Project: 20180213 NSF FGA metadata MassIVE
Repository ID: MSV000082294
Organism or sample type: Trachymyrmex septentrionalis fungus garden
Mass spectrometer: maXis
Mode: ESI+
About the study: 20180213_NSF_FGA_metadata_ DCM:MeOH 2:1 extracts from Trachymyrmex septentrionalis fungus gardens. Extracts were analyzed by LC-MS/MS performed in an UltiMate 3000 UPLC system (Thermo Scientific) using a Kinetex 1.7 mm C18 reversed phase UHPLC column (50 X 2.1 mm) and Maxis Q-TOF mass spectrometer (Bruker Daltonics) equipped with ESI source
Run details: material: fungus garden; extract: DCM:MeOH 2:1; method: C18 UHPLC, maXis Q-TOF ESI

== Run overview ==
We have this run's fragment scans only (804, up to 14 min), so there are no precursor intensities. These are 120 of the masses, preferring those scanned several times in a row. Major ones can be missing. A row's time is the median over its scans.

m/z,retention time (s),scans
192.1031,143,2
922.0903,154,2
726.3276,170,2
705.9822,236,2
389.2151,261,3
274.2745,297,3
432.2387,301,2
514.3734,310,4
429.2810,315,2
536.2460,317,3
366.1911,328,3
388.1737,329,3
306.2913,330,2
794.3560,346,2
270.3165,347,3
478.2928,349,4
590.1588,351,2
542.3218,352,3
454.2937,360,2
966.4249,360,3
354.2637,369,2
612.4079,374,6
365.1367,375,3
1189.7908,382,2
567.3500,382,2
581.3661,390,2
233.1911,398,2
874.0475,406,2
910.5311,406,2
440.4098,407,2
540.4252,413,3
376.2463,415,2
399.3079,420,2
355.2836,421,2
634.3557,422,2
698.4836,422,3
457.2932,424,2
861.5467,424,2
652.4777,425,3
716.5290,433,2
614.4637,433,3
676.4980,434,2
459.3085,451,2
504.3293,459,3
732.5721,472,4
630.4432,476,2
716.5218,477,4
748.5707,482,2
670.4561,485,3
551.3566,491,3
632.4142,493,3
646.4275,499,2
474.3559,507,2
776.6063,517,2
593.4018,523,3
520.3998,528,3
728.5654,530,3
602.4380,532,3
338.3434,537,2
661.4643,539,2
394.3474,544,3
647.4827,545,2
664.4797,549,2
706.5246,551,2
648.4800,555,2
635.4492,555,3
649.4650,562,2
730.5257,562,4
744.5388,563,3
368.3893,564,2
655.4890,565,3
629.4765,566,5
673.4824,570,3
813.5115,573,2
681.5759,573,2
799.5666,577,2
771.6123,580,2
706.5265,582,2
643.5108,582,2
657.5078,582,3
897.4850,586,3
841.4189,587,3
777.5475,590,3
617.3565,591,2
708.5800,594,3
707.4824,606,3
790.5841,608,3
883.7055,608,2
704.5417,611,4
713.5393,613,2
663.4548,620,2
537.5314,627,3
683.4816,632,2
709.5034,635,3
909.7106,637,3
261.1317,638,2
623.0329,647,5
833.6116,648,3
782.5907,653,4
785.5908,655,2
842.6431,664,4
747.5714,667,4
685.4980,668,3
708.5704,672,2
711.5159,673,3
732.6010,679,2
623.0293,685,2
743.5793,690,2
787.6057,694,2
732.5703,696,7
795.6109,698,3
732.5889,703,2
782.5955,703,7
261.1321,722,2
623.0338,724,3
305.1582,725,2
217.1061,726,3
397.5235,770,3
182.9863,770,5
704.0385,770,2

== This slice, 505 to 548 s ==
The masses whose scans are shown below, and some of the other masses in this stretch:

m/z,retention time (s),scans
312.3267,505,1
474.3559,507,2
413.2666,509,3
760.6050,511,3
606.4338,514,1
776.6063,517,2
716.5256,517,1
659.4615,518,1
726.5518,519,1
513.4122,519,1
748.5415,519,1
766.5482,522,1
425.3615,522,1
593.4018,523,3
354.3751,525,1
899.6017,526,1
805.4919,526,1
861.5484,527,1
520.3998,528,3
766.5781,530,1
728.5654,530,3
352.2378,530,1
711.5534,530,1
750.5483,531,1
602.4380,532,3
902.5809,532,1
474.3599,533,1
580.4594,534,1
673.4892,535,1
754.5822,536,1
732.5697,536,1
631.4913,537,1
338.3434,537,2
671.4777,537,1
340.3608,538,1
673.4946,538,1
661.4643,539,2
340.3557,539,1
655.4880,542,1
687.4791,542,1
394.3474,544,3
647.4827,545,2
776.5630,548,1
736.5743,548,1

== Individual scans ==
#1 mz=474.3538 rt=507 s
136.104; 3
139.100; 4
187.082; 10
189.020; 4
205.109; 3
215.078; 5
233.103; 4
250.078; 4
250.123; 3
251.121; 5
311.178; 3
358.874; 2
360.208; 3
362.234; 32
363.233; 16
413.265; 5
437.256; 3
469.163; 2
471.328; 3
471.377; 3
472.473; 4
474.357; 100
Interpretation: Tentative composition C29H48NO4+. A better scan would help confirm this.

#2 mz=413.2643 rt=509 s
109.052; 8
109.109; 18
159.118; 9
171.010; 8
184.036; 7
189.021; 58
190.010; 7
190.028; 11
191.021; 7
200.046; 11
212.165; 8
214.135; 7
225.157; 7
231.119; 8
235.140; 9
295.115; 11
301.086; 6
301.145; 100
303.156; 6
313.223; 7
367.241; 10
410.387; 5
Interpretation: Ion formula C24H38NaO4+; adduct and structure open. Some main peaks are unassigned, so the spectrum may be mixed.

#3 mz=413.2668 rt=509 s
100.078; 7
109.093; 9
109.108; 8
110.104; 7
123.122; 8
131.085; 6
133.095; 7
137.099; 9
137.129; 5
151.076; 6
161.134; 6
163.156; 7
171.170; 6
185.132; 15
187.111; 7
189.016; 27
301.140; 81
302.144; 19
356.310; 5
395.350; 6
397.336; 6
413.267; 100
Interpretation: C24H38NaO4+; most likely C24H38O4 as [M+Na]+. No structure assigned. Confidence 0.87.
Possible structures for C24H38O4 [M+Na]+ (probability): Dioctyl Phthalate, CCCCCCCCOC(=O)c1ccccc1C(=O)OCCCCCCCC, p=0.10; Diisooctyl phthalate, CC(C)CCCCCOC(=O)c1ccccc1C(=O)OCCCCCC(C)C, p=0.05; something else, p=0.85
Peak formulas, by exact mass: 413.267: precursor; 301.140: C16H22NaO4+; 187.111: C13H15O+; 185.132: C14H17+; 151.076: C9H11O2+; 131.085: C10H11+

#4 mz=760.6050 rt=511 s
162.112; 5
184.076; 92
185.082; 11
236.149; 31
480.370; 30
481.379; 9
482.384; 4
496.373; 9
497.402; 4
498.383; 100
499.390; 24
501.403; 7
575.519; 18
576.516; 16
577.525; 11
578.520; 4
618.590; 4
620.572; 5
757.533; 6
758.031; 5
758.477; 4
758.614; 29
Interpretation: Level 3: DGTS 36:4 | C46H81NO7 | [M+H]+.
Peak formulas, by exact mass: 620.572: C43H74NO+; 576.516: C33H70NO6+; 575.519: C34H71O6+; 497.402: C33H53O3+; 480.370: C28H50NO5+; 236.149: C10H22NO5+; 162.112: C7H16NO3+

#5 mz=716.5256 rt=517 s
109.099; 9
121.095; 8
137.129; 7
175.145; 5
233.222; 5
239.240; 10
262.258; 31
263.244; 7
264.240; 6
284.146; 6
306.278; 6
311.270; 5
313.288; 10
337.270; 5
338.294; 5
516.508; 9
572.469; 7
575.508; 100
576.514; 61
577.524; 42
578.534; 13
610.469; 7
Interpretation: Ion formula C39H75NO8P+; adduct and structure open.

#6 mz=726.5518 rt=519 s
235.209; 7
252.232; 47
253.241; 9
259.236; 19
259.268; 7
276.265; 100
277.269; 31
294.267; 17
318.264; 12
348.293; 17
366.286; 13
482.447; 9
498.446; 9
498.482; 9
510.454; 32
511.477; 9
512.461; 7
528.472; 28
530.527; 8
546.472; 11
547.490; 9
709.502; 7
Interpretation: Ion formula C41H76NO9+; adduct and structure open. Some main peaks are unassigned, so the spectrum may be mixed.

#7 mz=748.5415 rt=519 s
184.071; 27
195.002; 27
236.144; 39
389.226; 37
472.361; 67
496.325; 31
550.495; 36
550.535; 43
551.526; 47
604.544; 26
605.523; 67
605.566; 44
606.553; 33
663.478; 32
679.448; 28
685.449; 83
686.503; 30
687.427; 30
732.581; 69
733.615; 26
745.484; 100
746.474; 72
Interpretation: Tentative composition C36H78NO14+. This spectrum alone may not be enough to confirm it.

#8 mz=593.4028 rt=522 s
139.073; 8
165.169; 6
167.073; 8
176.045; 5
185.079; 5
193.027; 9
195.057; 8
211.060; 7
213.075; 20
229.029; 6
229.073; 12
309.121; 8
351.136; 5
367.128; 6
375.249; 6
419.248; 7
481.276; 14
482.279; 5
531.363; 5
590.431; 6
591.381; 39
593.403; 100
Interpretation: Tentative composition C32H58NaO8+. A better scan would help confirm this.

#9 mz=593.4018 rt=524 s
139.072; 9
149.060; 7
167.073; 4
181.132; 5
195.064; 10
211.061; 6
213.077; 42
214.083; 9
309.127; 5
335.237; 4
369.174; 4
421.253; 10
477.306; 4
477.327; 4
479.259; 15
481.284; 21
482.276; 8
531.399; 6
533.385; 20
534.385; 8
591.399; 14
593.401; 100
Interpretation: C32H58NaO8+; most likely C32H58O8 as [M+Na]+. No structure assigned.

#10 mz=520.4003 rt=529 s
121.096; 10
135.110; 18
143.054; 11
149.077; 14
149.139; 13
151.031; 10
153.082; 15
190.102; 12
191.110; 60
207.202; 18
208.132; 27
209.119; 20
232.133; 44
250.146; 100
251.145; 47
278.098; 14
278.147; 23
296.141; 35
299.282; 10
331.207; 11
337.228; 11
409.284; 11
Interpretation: Fragments with one fitting formula: 149.139 C5H17N4O+, 121.096 C4H13N2O2+.

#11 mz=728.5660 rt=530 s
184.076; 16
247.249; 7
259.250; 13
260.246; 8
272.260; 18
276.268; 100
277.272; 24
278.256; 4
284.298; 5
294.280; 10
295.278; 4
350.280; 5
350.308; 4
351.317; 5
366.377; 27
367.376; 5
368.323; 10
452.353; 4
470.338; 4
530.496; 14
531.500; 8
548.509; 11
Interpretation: Tentative composition C41H78NO9+. A better scan would help confirm this. Confidence 0.81.
Peak formulas, by exact mass: 530.496: C35H64NO2+; 294.280: C19H36NO+; 276.268: C19H34N+; 272.260: C16H34NO2+; 184.076: C12H10NO+

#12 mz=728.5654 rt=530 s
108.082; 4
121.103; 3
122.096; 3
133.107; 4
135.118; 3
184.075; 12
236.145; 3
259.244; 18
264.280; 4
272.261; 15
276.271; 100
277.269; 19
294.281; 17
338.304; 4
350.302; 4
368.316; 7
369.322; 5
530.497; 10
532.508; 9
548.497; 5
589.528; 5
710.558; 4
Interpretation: Tentative composition C41H78NO9+. A better scan would help confirm this.

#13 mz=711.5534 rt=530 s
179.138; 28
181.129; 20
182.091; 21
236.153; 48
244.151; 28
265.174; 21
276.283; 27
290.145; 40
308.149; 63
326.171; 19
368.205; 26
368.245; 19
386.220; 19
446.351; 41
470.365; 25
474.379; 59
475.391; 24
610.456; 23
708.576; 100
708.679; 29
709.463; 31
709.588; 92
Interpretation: Tentative composition C41H76NO8+. The selected precursor is its M+1 isotope peak.

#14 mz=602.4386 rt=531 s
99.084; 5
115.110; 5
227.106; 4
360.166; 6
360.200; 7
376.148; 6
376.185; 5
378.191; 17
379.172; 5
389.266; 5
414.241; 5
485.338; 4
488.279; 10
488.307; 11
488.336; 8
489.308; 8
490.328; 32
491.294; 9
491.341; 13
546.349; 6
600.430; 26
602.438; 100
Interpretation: Tentative composition C34H61NNaO6+. A better scan would help confirm this.

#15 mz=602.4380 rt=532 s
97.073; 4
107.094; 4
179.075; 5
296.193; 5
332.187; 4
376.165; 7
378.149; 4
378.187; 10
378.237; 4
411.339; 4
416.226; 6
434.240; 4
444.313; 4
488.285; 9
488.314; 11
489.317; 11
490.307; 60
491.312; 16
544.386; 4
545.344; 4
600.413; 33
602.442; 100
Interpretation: Tentative composition C34H61NNaO6+. A better scan would help confirm this.

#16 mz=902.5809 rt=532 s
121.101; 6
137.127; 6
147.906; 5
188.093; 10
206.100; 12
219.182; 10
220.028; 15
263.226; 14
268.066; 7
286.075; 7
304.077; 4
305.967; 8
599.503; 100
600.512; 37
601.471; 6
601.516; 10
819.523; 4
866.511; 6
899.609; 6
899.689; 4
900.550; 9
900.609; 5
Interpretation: C47H85NO13P+; most likely C47H84NO13P as [M+H]+. No structure assigned. A better scan would help confirm this. Confidence 0.90.
Possible structures for C47H84NO13P [M+H]+ (probability): CCCCCC=CCC=CCCCCCCCC(=O)OCC(COP(=O)(O)OCCNCC1(O)OCC(O)C(O)C1O)OC(=O)CCCCCCCC=CCC=CCCCCC (in silico), p=0.20; something else, p=0.80
Peak formulas, by exact mass: 600.512: C35H71NO4P+; 599.503: C39H67O4+; 268.066: C8H14NO9+; 188.093: C8H14NO4+; 121.101: C9H13+

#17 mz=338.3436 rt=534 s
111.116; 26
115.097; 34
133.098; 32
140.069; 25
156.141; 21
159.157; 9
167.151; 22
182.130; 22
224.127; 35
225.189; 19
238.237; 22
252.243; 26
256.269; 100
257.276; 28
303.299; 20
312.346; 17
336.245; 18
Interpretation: Ion formula C22H44NO+; adduct and structure open. A better scan would help confirm this. Some main peaks are unassigned, so the spectrum may be mixed.

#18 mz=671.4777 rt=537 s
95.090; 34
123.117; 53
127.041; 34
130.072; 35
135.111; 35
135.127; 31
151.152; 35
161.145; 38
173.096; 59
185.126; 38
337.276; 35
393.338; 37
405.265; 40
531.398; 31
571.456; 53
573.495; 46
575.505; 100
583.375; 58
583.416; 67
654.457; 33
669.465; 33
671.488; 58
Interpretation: Fragments with one fitting formula: 123.117 C9H15+.

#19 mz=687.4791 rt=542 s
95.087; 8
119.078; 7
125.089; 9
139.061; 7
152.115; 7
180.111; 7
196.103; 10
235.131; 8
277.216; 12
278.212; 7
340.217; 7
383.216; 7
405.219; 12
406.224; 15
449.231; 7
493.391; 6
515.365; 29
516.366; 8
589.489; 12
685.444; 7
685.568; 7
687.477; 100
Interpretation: Fragments with one fitting formula: 95.087 C7H11+.

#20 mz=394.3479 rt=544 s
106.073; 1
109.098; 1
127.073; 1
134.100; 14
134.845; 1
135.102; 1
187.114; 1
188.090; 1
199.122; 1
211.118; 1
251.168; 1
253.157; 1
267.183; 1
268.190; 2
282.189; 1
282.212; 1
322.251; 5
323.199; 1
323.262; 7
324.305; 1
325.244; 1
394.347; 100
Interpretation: Tentative composition C28H44N+.

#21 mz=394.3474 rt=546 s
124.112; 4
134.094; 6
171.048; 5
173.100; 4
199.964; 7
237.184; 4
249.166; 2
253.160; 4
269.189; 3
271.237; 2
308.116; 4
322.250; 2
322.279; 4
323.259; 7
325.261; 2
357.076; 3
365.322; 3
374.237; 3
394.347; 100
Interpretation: Ion formula C28H44N+; adduct and structure open. A better scan would help confirm this.

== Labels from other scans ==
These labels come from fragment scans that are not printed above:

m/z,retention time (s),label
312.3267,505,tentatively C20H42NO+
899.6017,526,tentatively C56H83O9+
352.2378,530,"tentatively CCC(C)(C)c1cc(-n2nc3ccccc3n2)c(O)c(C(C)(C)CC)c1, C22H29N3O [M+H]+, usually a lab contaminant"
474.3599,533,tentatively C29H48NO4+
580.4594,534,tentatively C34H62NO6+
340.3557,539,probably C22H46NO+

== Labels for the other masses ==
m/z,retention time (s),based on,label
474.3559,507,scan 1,tentatively C29H48NO4+
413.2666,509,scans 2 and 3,probably C24H38O4 [M+Na]+
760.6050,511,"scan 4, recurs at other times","DGTS 36:4, C46H81NO7 [M+H]+ (perhaps background, or a peak's tail)"
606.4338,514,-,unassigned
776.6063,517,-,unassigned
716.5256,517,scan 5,probably C39H75NO8P+
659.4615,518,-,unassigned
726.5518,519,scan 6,probably C41H76NO9+ (the spectrum may be mixed)
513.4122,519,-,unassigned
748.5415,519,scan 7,tentatively C36H78NO14+
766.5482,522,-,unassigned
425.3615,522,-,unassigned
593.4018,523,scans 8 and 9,probably C32H58O8 [M+Na]+
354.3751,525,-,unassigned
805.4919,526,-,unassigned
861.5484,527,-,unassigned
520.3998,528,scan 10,unassigned
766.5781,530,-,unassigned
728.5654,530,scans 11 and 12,tentatively C41H78NO9+
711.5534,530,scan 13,perhaps an isotope peak of C41H76NO8+
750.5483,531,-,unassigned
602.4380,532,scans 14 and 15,tentatively C34H61NNaO6+
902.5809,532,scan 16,probably C47H84NO13P [M+H]+
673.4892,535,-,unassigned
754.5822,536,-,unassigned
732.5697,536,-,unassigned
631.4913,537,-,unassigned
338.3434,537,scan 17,probably C22H44NO+ (the spectrum may be mixed)
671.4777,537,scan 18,unassigned
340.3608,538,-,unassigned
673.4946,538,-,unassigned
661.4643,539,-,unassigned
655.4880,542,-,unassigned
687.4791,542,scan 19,unassigned
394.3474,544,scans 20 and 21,tentatively C28H44N+
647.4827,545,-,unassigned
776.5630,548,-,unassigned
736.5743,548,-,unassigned